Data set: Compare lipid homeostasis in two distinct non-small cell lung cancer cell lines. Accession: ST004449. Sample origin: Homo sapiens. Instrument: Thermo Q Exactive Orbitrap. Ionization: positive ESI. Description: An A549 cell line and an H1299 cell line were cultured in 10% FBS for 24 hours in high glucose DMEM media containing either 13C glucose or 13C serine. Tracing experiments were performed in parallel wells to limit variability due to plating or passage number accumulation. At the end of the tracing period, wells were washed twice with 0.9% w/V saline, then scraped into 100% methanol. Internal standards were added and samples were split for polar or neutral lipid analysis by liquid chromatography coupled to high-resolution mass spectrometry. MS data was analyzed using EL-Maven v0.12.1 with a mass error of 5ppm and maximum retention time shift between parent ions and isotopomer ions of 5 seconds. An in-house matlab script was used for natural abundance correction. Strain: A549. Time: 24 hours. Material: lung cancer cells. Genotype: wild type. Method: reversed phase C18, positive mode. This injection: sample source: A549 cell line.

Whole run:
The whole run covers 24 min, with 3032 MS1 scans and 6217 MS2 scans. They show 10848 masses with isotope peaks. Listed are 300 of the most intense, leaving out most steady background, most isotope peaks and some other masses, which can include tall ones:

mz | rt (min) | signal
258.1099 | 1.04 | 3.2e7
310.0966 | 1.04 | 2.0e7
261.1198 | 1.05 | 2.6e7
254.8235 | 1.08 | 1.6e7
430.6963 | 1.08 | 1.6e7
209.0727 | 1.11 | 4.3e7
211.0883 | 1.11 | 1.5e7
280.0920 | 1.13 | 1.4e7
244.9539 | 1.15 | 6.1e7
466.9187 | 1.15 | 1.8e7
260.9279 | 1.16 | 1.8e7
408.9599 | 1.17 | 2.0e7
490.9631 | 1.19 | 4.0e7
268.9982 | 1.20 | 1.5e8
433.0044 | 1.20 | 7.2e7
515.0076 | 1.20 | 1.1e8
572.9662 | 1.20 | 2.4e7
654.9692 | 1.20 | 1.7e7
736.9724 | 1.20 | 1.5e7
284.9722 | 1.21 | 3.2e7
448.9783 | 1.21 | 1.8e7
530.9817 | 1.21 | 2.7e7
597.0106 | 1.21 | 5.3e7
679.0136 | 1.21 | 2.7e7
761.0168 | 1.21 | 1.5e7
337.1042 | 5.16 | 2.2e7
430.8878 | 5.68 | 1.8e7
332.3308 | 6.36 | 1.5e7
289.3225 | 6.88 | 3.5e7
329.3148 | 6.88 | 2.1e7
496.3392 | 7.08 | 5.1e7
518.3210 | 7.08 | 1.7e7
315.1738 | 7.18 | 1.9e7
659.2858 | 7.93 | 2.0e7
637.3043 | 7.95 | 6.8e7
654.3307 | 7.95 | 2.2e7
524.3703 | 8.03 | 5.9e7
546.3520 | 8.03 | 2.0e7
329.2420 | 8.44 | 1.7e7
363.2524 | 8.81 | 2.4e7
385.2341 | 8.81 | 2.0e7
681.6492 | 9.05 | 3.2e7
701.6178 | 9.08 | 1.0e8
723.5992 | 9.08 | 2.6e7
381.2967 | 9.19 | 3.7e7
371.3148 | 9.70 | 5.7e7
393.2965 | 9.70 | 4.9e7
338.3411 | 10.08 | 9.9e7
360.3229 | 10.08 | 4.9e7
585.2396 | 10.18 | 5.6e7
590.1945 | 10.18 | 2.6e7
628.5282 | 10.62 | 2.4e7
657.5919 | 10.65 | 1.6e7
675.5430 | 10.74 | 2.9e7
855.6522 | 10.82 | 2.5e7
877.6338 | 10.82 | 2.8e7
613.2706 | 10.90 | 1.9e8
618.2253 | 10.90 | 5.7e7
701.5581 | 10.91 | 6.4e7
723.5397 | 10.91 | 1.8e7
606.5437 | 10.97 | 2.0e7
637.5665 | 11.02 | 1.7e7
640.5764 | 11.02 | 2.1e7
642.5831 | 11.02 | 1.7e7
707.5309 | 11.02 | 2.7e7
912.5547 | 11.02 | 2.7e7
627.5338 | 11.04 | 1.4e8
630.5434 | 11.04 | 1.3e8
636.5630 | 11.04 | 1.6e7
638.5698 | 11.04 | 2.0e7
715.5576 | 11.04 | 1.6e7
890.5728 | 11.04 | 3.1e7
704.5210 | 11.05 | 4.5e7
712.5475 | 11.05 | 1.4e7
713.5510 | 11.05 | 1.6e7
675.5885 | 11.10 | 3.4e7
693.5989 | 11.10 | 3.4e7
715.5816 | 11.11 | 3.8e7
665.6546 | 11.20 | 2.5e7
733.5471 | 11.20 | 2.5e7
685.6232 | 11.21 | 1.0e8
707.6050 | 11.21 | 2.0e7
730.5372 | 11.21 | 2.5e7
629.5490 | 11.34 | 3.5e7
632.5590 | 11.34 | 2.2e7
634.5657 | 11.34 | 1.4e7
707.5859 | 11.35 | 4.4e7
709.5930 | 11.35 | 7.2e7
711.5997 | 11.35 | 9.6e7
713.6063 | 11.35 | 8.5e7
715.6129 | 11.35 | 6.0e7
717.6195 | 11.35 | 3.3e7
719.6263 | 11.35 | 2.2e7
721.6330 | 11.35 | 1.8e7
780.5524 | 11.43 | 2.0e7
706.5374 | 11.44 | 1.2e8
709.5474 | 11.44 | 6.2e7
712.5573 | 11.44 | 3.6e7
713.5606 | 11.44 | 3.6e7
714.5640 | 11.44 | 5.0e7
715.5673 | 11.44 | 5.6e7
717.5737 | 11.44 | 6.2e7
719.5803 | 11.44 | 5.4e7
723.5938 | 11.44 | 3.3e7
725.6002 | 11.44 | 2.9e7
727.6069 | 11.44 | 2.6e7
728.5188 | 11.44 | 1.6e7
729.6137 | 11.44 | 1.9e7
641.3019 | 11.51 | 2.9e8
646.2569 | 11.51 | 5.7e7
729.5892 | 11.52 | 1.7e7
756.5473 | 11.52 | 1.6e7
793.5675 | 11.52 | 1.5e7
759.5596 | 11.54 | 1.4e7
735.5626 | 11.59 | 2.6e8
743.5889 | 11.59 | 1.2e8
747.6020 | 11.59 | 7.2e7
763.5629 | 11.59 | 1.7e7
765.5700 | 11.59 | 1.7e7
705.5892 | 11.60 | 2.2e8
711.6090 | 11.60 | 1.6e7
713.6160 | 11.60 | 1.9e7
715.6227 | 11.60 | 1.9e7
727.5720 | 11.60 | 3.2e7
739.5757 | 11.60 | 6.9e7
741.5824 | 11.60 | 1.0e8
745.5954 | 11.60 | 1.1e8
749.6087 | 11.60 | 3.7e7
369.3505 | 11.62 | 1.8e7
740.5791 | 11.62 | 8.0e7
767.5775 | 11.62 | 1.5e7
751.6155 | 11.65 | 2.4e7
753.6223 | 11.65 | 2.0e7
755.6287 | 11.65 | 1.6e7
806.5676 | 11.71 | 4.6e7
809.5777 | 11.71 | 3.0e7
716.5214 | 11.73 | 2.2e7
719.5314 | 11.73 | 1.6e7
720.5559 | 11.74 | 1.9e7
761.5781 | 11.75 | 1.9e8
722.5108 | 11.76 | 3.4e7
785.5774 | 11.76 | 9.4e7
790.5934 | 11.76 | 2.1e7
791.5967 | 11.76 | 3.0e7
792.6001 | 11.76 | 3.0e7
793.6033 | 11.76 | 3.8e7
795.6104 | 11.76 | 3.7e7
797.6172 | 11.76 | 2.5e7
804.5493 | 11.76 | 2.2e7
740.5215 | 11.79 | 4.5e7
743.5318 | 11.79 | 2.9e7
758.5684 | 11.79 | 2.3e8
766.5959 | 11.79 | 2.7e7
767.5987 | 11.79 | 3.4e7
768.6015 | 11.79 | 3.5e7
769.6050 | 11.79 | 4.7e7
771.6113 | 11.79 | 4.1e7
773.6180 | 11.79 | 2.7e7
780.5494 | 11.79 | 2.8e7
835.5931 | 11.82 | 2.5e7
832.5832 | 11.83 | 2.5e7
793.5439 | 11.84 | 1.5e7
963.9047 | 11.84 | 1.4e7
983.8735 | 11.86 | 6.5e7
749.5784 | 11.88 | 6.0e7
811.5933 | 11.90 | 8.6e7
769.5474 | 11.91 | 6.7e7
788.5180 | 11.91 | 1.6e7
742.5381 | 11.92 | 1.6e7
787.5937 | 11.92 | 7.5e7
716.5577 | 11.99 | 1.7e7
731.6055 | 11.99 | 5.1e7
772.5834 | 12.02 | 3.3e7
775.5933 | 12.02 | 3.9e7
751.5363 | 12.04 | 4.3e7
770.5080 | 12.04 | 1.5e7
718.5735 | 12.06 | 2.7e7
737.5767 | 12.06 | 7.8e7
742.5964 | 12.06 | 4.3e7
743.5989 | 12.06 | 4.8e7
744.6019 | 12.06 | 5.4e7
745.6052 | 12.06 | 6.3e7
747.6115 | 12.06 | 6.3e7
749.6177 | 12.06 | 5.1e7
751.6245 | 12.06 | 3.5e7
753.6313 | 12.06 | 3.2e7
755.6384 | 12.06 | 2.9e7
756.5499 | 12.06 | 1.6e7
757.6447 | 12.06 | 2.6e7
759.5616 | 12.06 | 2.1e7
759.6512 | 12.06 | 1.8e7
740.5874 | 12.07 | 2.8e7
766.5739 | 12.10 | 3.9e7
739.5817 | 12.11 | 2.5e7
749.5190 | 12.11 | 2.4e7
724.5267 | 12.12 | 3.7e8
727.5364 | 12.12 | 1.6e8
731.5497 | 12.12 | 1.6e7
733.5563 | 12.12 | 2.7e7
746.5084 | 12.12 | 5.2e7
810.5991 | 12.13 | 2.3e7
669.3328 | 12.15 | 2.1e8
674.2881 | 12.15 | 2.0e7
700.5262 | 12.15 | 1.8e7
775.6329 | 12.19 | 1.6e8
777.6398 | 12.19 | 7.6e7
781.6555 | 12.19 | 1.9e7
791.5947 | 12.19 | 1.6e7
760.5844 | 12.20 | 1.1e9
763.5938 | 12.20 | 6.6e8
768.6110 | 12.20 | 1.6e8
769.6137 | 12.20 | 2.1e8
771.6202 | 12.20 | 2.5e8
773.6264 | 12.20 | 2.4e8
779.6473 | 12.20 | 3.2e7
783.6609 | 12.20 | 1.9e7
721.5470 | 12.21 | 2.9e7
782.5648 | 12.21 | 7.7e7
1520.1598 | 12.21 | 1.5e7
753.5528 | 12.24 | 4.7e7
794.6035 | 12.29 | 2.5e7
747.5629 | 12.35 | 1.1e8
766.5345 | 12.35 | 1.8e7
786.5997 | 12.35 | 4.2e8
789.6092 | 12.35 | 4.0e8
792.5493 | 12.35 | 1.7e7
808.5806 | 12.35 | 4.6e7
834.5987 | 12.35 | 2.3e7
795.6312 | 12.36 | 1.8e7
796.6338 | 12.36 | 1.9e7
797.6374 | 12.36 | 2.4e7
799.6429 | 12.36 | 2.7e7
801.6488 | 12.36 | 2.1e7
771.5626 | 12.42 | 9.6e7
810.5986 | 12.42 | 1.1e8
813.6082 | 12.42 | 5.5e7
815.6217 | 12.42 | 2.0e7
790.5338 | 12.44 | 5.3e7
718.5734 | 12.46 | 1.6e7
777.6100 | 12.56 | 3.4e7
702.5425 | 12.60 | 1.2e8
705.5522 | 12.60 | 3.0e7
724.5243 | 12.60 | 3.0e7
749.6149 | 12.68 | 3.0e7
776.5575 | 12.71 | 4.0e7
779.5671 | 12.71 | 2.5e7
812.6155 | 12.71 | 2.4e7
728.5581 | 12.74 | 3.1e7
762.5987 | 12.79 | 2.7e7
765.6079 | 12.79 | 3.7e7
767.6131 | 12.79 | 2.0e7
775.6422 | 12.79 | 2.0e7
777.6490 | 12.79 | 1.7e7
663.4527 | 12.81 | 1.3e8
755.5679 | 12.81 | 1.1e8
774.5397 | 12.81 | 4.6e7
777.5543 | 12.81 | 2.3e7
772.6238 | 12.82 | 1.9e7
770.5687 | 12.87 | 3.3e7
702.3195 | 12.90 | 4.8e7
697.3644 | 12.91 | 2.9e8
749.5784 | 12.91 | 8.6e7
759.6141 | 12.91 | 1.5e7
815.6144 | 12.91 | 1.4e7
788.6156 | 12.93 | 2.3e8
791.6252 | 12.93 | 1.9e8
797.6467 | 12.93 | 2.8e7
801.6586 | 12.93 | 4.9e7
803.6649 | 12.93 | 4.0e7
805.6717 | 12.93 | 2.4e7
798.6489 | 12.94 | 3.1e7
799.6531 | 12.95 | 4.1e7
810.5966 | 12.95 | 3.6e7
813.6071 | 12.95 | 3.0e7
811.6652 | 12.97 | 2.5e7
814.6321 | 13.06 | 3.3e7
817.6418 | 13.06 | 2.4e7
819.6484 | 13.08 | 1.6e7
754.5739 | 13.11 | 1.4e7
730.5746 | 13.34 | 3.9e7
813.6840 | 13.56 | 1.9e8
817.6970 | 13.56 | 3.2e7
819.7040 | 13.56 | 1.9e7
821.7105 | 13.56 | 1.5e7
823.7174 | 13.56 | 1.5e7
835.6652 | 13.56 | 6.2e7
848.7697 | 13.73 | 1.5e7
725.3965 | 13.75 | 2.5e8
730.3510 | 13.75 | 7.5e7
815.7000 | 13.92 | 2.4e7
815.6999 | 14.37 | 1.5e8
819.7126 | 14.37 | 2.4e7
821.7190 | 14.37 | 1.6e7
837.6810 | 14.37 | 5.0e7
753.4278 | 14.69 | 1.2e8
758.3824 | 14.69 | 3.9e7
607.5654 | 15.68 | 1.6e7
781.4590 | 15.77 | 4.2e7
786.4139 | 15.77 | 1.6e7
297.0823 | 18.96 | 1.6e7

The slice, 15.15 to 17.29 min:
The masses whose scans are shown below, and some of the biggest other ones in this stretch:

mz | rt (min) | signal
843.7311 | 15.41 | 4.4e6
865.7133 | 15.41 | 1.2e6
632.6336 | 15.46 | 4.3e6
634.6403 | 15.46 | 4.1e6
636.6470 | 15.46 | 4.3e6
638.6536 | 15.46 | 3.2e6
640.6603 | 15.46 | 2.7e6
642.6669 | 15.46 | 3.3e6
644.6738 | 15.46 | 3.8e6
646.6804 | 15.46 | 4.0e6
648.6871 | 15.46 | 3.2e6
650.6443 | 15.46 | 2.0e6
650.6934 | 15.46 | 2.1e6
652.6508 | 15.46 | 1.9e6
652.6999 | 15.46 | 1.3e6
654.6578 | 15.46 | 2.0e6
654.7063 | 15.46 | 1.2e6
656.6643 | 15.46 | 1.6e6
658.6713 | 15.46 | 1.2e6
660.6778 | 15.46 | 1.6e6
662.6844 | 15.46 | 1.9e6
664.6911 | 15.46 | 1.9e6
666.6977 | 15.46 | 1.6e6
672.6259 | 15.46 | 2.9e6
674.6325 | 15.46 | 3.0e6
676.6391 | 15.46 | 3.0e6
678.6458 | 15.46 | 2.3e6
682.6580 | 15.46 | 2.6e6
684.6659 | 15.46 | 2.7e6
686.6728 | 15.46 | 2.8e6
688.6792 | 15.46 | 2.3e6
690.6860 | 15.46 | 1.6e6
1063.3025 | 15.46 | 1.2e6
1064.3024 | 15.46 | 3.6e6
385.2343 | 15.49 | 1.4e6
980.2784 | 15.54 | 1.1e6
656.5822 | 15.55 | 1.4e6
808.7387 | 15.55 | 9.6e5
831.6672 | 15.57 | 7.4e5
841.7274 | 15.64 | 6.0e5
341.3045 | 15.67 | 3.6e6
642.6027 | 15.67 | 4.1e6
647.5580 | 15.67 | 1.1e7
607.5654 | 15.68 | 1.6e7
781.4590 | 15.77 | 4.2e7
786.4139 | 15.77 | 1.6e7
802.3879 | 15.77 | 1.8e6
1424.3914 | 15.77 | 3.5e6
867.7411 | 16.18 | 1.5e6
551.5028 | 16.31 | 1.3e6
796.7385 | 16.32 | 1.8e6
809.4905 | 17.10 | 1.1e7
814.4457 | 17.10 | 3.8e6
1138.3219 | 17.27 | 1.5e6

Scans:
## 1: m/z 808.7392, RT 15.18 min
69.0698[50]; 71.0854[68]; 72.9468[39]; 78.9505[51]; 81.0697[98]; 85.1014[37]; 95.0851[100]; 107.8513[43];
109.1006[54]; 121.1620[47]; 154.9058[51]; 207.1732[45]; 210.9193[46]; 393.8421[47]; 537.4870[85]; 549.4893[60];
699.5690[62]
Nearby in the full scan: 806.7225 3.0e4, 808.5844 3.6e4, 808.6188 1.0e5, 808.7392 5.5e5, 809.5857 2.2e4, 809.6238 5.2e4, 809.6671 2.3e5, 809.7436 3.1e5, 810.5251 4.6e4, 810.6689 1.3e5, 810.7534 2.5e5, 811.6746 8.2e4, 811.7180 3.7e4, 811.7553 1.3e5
Ion formula probably C50H98NO6+. Estimated probability 0.81.
Annotated peaks: 69.0698 C5H9+; 71.0854 C5H11+; 81.0697 C6H9+; 85.1014 C6H13+; 95.0851 C7H11+; 109.1006 C8H13+; 207.1732 C14H23O+; 537.4870 C34H65O4+

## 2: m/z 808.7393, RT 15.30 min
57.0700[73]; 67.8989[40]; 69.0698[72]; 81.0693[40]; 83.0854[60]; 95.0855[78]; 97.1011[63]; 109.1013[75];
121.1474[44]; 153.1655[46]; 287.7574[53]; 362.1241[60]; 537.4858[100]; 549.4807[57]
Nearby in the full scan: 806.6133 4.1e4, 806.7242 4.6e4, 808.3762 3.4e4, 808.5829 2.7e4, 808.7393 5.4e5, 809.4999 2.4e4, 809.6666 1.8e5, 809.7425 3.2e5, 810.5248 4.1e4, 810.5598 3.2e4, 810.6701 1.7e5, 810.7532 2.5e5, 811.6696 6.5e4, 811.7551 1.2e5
Ion formula probably C50H98NO6+.
Annotated peaks: 57.0700 C4H9+; 69.0698 C5H9+; 81.0693 C6H9+; 83.0854 C6H11+; 95.0855 C7H11+; 97.1011 C7H13+; 109.1013 C8H13+; 537.4858 C34H65O4+

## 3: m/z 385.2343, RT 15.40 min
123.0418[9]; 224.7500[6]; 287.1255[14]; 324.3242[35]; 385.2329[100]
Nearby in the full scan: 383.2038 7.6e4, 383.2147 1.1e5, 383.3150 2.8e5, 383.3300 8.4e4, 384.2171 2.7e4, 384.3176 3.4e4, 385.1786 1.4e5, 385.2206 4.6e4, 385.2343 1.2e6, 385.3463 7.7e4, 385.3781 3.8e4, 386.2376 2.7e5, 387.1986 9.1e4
Ion formula probably C22H34NaO4+.

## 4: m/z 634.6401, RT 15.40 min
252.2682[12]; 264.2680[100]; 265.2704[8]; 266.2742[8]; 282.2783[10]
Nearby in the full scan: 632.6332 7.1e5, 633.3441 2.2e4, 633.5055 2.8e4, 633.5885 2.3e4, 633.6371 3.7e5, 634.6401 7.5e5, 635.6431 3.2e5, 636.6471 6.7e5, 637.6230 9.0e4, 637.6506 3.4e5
Tentatively the lipid Cer 42:1;O2 (C42H83NO3, [M+H-H2O]+). The selected precursor is its M+2 isotope peak. Estimated probability 0.62.

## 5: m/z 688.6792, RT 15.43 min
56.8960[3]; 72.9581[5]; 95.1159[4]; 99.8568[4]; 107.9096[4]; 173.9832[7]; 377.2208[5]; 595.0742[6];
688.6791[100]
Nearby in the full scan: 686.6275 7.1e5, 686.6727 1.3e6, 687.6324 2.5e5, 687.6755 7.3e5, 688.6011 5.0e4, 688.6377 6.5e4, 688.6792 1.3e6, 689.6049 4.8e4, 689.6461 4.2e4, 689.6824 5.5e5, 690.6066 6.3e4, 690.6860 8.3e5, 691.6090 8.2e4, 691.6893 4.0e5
Likely inorganic or metal-containing ion. Estimated probability 0.65.

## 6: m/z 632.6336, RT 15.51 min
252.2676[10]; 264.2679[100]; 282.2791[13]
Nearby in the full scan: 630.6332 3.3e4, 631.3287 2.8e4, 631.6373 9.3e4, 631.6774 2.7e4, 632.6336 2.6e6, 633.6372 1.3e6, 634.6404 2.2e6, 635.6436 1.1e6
Level 3: Cer 18:1;O2/24:0 | C42H83NO3 | [M+H-H2O]+.
Annotated peaks: 252.2676 C17H34N+; 264.2679 C18H34N+; 282.2791 C18H36NO+

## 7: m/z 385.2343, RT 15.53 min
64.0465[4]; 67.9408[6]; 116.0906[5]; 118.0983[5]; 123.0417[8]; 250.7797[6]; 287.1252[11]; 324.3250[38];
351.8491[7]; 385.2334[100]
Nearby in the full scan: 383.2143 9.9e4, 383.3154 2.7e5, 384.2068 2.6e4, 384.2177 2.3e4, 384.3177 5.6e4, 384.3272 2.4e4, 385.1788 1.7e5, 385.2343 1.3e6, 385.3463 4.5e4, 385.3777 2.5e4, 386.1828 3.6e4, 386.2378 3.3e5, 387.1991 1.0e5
Ion formula probably C22H34NaO4+.

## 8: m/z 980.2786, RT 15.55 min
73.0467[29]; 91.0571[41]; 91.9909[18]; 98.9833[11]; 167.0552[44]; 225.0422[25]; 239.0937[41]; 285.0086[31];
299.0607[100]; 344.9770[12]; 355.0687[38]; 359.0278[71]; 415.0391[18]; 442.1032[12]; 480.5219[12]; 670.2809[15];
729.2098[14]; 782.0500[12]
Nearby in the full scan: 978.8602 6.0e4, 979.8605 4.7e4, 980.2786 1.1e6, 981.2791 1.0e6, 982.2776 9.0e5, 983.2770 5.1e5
Likely siloxane background ion. Estimated probability 0.95.

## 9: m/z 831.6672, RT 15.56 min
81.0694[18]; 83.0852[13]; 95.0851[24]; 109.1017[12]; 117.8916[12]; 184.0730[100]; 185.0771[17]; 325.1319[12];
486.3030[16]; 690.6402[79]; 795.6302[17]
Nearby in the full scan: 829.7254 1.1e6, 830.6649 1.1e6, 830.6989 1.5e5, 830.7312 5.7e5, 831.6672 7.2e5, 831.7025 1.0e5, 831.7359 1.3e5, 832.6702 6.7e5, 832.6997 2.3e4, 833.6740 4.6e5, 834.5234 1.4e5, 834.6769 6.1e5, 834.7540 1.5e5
Fragments with one fitting formula: 95.0851 C7H11+, 83.0852 C6H11+, 81.0694 C6H9+.

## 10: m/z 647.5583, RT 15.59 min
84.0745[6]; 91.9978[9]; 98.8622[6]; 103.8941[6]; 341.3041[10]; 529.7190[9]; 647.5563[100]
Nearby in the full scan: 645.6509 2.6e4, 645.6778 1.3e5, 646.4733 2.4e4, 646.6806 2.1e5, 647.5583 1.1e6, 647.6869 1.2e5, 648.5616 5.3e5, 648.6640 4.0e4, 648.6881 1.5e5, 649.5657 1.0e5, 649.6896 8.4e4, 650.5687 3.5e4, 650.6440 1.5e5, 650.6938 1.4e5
Composition C39H76NaO5+; not identified further. Another ion of the same compound would help confirm this.

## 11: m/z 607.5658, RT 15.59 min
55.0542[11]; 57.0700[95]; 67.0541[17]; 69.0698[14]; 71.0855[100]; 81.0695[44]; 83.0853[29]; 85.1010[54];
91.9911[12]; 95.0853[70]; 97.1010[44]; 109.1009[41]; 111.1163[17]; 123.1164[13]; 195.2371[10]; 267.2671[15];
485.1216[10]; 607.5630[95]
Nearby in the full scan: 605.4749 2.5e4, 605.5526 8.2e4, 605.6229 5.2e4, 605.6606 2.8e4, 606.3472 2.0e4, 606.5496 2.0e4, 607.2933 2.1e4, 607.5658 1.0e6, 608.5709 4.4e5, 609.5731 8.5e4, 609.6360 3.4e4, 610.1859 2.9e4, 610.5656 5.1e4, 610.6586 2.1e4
Ion C39H75O4+, likely [M+H-H2O]+ of C39H76O5; structure open. Estimated probability 0.88.
Annotated peaks: 55.0542 C4H7+; 57.0700 C4H9+; 67.0541 C5H7+; 69.0698 C5H9+; 71.0855 C5H11+; 81.0695 C6H9+; 83.0853 C6H11+; 85.1010 C6H13+; 95.0853 C7H11+; 97.1010 C7H13+; 109.1009 C8H13+; 111.1163 C8H15+; 123.1164 C9H15+; 267.2671 C18H35O+; 607.5630 C39H75O4+ (precursor)

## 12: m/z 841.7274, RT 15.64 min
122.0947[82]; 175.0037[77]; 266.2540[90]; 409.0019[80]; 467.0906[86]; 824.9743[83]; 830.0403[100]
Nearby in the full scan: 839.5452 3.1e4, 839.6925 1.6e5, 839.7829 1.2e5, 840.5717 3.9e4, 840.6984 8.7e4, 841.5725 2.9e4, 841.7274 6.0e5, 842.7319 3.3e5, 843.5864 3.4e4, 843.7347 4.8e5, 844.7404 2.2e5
Composition C52H98NaO6+; not identified further. Another ion of the same compound would help confirm this. Some main peaks are unassigned, so the spectrum may be mixed.

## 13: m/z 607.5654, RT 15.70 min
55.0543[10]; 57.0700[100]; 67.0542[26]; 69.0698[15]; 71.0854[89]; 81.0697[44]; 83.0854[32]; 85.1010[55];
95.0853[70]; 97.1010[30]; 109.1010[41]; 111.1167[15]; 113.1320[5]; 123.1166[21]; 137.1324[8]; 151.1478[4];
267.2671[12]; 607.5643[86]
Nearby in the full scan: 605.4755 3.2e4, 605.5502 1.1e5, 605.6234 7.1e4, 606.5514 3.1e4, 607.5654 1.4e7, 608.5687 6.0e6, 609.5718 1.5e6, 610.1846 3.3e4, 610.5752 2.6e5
Composition C39H75O4+; not identified further. Estimated probability 1.00.
Annotated peaks: 55.0543 C4H7+; 57.0700 C4H9+; 67.0542 C5H7+; 69.0698 C5H9+; 71.0854 C5H11+; 81.0697 C6H9+; 83.0854 C6H11+; 85.1010 C6H13+; 95.0853 C7H11+; 97.1010 C7H13+; 109.1010 C8H13+; 111.1167 C8H15+; 113.1320 C8H17+; 123.1166 C9H15+; 137.1324 C10H17+; 151.1478 C11H19+; 267.2671 C18H35O+; 607.5643 C39H75O4+ (precursor)

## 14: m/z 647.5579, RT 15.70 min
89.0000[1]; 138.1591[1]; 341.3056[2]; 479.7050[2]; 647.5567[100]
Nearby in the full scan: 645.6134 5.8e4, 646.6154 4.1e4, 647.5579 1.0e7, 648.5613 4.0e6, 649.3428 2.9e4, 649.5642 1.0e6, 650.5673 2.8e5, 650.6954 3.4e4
Ion formula probably C39H76NaO5+.
Annotated peaks: 341.3056 C21H41O3+; 647.5567 C39H76NaO5+ (precursor)

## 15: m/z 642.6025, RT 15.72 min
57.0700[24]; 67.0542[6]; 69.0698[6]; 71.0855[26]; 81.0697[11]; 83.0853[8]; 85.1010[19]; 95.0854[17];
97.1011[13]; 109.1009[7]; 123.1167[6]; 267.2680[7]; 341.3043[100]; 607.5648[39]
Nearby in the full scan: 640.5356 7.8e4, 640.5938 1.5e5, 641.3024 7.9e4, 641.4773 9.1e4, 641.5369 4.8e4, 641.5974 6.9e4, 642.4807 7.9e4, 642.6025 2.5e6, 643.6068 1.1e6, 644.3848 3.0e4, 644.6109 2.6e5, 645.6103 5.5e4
Elutes with scan 11, and together they fit one molecule, C39H76O5, as [M+H-H2O]+ there and [M+NH4]+ here. diacylglycerol; DG 18:0_18:0; C39H76O5; [M+NH4]+.
Annotated peaks: 57.0700 C4H9+; 67.0542 C5H7+; 69.0698 C5H9+; 71.0855 C5H11+; 81.0697 C6H9+; 83.0853 C6H11+; 85.1010 C6H13+; 95.0854 C7H11+; 97.1011 C7H13+; 109.1009 C8H13+; 123.1167 C9H15+; 267.2680 C18H35O+; 341.3043 C21H41O3+; 607.5648 C39H75O4+ loss of H2O + NH3

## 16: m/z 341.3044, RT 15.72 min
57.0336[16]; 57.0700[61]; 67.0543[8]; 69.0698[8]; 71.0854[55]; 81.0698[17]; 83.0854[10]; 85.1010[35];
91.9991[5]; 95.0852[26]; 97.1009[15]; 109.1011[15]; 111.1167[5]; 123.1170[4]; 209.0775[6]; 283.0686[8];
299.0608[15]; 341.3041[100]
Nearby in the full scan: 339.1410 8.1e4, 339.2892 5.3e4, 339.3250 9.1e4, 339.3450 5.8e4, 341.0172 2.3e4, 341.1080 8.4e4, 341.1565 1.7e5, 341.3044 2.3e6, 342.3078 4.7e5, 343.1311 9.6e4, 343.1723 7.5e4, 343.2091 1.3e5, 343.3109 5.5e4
Comes out with scan 15, whose fragments include this mass, so it may be a piece broken off in the ion source. Without that clue: Composition C21H41O3+; not identified further. Possibly formed in the source. Estimated probability 1.00.
Annotated peaks: 57.0336 C3H5O+; 57.0700 C4H9+; 67.0543 C5H7+; 69.0698 C5H9+; 71.0854 C5H11+; 81.0698 C6H9+; 83.0854 C6H11+; 85.1010 C6H13+; 95.0852 C7H11+; 97.1009 C7H13+; 109.1011 C8H13+; 111.1167 C8H15+; 123.1170 C9H15+; 341.3041 C21H41O3+ (precursor)

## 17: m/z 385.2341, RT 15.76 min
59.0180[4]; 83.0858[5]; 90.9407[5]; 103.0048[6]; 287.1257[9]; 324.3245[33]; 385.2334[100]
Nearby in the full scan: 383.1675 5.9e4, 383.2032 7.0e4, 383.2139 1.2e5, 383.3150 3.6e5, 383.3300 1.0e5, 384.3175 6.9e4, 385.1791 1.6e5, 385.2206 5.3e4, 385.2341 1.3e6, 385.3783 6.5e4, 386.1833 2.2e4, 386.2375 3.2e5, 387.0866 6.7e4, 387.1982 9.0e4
Ion formula probably C22H34NaO4+.

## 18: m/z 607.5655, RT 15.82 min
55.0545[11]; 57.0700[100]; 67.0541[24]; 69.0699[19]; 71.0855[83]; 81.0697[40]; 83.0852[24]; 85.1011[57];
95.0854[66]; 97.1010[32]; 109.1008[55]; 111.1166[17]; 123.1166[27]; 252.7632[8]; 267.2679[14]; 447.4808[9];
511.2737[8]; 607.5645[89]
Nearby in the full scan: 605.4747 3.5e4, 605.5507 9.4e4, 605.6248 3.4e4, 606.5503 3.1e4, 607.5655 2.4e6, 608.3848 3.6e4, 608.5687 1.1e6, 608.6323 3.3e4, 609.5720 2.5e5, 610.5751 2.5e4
Comes out with scan 15, and the two masses fit one molecule, C39H76O5, as [M+NH4]+ there and [M+H-H2O]+ here. The ion is then C39H75O4+.
Annotated peaks: 55.0545 C4H7+; 57.0700 C4H9+; 67.0541 C5H7+; 69.0699 C5H9+; 71.0855 C5H11+; 81.0697 C6H9+; 83.0852 C6H11+; 85.1011 C6H13+; 95.0854 C7H11+; 97.1010 C7H13+; 109.1008 C8H13+; 111.1166 C8H15+; 123.1166 C9H15+; 267.2679 C18H35O+; 607.5645 C39H75O4+ (precursor)

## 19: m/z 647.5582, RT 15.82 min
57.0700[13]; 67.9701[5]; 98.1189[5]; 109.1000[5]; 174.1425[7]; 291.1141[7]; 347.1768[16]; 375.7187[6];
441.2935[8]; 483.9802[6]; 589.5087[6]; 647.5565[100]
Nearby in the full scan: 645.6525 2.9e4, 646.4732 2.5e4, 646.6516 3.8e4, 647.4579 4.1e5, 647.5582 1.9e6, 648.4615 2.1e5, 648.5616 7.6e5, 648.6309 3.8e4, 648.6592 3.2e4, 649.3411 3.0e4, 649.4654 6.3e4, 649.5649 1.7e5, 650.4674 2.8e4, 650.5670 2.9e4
Comes out with scan 15, and the two masses fit one molecule, C39H76O5, as [M+NH4]+ there and [M+Na]+ here. The ion is then C39H76NaO5+.

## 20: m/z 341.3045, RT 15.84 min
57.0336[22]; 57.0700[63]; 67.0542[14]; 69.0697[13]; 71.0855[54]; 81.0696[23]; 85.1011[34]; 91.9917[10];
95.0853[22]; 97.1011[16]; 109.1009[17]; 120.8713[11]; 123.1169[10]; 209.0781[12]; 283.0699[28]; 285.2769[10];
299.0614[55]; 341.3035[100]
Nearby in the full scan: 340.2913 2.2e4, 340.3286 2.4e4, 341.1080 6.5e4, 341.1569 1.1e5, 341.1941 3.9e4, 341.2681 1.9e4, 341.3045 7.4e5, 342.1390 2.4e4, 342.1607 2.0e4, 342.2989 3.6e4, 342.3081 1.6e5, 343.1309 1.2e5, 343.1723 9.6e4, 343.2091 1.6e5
Comes out with scan 15, which has this ion among its fragments, so it may be a piece formed before the scan. From this scan alone: Tentatively the lipid MG 18:0 (C21H42O4, [M+H-H2O]+). Estimated probability 0.55.
Annotated peaks: 57.0336 C3H5O+; 57.0700 C4H9+; 67.0542 C5H7+; 69.0697 C5H9+; 71.0855 C5H11+; 81.0696 C6H9+; 85.1011 C6H13+; 95.0853 C7H11+; 97.1011 C7H13+; 109.1009 C8H13+; 123.1169 C9H15+; 285.2769 C18H37O2+ loss of C3H4O; 341.3035 C21H41O3+ (precursor)

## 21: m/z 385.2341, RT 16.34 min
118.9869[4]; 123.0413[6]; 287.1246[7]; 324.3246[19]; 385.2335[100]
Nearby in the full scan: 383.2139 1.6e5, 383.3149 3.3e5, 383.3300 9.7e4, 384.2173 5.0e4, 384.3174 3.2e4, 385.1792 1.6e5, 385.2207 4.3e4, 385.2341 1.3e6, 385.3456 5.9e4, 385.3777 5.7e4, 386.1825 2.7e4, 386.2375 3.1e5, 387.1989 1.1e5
Ion formula probably C22H34NaO4+.

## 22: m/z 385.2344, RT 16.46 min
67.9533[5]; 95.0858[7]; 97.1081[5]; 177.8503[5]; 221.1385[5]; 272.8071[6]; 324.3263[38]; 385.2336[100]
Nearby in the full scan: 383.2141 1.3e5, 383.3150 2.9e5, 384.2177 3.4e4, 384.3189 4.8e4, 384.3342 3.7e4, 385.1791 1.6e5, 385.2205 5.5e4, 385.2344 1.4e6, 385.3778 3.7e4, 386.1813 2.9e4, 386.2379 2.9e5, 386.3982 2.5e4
Ion formula probably C22H34NaO4+. This scan alone may not settle the call.

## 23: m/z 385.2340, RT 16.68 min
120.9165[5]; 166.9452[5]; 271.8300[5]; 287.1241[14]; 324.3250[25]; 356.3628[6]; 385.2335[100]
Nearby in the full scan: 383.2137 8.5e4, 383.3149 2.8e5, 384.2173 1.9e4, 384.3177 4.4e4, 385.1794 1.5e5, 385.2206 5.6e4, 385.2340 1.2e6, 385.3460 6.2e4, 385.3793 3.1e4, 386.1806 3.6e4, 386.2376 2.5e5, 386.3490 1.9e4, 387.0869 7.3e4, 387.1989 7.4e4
Ion formula probably C22H34NaO4+.

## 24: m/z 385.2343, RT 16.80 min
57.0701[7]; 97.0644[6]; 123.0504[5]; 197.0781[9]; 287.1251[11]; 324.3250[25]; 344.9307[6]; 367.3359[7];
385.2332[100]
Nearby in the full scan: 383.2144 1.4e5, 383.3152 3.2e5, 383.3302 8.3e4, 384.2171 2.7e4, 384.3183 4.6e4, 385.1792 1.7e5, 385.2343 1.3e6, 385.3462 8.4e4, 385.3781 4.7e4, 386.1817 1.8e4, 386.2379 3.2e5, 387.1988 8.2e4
Ion formula probably C22H34NaO4+.

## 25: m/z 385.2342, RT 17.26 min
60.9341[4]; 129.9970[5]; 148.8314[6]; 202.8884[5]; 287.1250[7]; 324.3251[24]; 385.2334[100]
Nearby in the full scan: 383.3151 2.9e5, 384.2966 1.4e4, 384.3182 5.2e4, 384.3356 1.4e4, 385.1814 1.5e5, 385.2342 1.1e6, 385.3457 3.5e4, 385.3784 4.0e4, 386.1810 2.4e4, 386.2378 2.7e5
Ion formula probably C22H34NaO4+. This scan alone may not settle the call.

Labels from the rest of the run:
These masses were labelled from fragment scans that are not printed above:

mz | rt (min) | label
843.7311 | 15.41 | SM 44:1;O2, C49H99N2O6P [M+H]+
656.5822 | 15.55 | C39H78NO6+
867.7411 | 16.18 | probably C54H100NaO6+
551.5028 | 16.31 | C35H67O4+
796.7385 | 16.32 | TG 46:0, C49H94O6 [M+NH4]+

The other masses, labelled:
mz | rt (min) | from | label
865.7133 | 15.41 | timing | probably [M+Na]+ of the molecule that gives 843.7311 (SM 44:1;O2)
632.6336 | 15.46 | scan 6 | Cer 18:1;O2/24:0, C42H83NO3 [M+H-H2O]+
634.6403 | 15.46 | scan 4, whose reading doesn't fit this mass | not assigned
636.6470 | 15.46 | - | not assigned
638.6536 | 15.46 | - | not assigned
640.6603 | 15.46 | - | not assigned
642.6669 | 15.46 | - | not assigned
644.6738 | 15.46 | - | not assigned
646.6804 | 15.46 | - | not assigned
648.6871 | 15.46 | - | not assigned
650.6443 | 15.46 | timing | probably [M+H]+ of the molecule that gives 632.6336 (Cer 18:1;O2/24:0)
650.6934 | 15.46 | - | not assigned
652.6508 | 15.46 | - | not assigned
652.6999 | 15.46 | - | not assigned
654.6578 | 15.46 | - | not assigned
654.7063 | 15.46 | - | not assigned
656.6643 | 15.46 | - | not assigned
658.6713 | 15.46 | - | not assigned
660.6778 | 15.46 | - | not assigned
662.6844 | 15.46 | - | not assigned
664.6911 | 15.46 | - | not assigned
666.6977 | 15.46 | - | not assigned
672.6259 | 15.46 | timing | probably [M+Na]+ of the molecule that gives 632.6336 (Cer 18:1;O2/24:0)
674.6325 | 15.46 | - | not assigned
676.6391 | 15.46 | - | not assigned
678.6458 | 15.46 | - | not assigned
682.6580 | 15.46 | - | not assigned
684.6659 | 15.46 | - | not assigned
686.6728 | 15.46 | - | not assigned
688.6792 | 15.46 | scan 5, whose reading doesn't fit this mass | not assigned
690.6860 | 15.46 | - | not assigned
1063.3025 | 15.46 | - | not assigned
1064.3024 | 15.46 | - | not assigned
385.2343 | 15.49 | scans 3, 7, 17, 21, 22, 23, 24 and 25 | tentatively C22H34NaO4+
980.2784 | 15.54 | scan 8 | probably a siloxane background ion
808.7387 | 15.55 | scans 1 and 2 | tentatively C50H98NO6+
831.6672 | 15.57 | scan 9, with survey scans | probably an isotope peak of 830.6642
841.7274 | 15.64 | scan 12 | probably C52H98NaO6+ (the spectrum may be mixed)
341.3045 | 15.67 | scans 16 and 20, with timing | tentatively MG 18:0, C21H42O4 [M+H-H2O]+, though it may just be an in-source fragment of the molecule that gives 642.6027 (DG 18:0_18:0)
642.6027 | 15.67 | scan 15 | DG 18:0_18:0, C39H76O5 [M+NH4]+
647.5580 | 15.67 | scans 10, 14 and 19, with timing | probably [M+Na]+ of the molecule that gives 642.6027 (DG 18:0_18:0)
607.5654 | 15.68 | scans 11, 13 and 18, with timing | probably [M+H-H2O]+ of the molecule that gives 642.6027 (DG 18:0_18:0)
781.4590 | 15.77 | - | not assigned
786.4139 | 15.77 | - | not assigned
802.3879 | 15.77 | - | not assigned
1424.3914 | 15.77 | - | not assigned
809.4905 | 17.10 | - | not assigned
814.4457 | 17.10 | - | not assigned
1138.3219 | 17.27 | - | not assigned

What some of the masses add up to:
- At 15.41 min, 2 masses probably come from one molecule, SM 44:1;O2 (C49H99N2O6P): 843.7311 [M+H]+ and 865.7133 [M+Na]+.
- At 15.46 min, 3 masses probably come from one molecule, Cer 18:1;O2/24:0 (C42H83NO3): 632.6336 [M+H-H2O]+, 650.6443 [M+H]+ and 672.6259 [M+Na]+.
- At 15.67 min, 3 masses probably come from one molecule, DG 18:0_18:0 (C39H76O5): 642.6027 [M+NH4]+, 647.5580 [M+Na]+ and 607.5654 [M+H-H2O]+.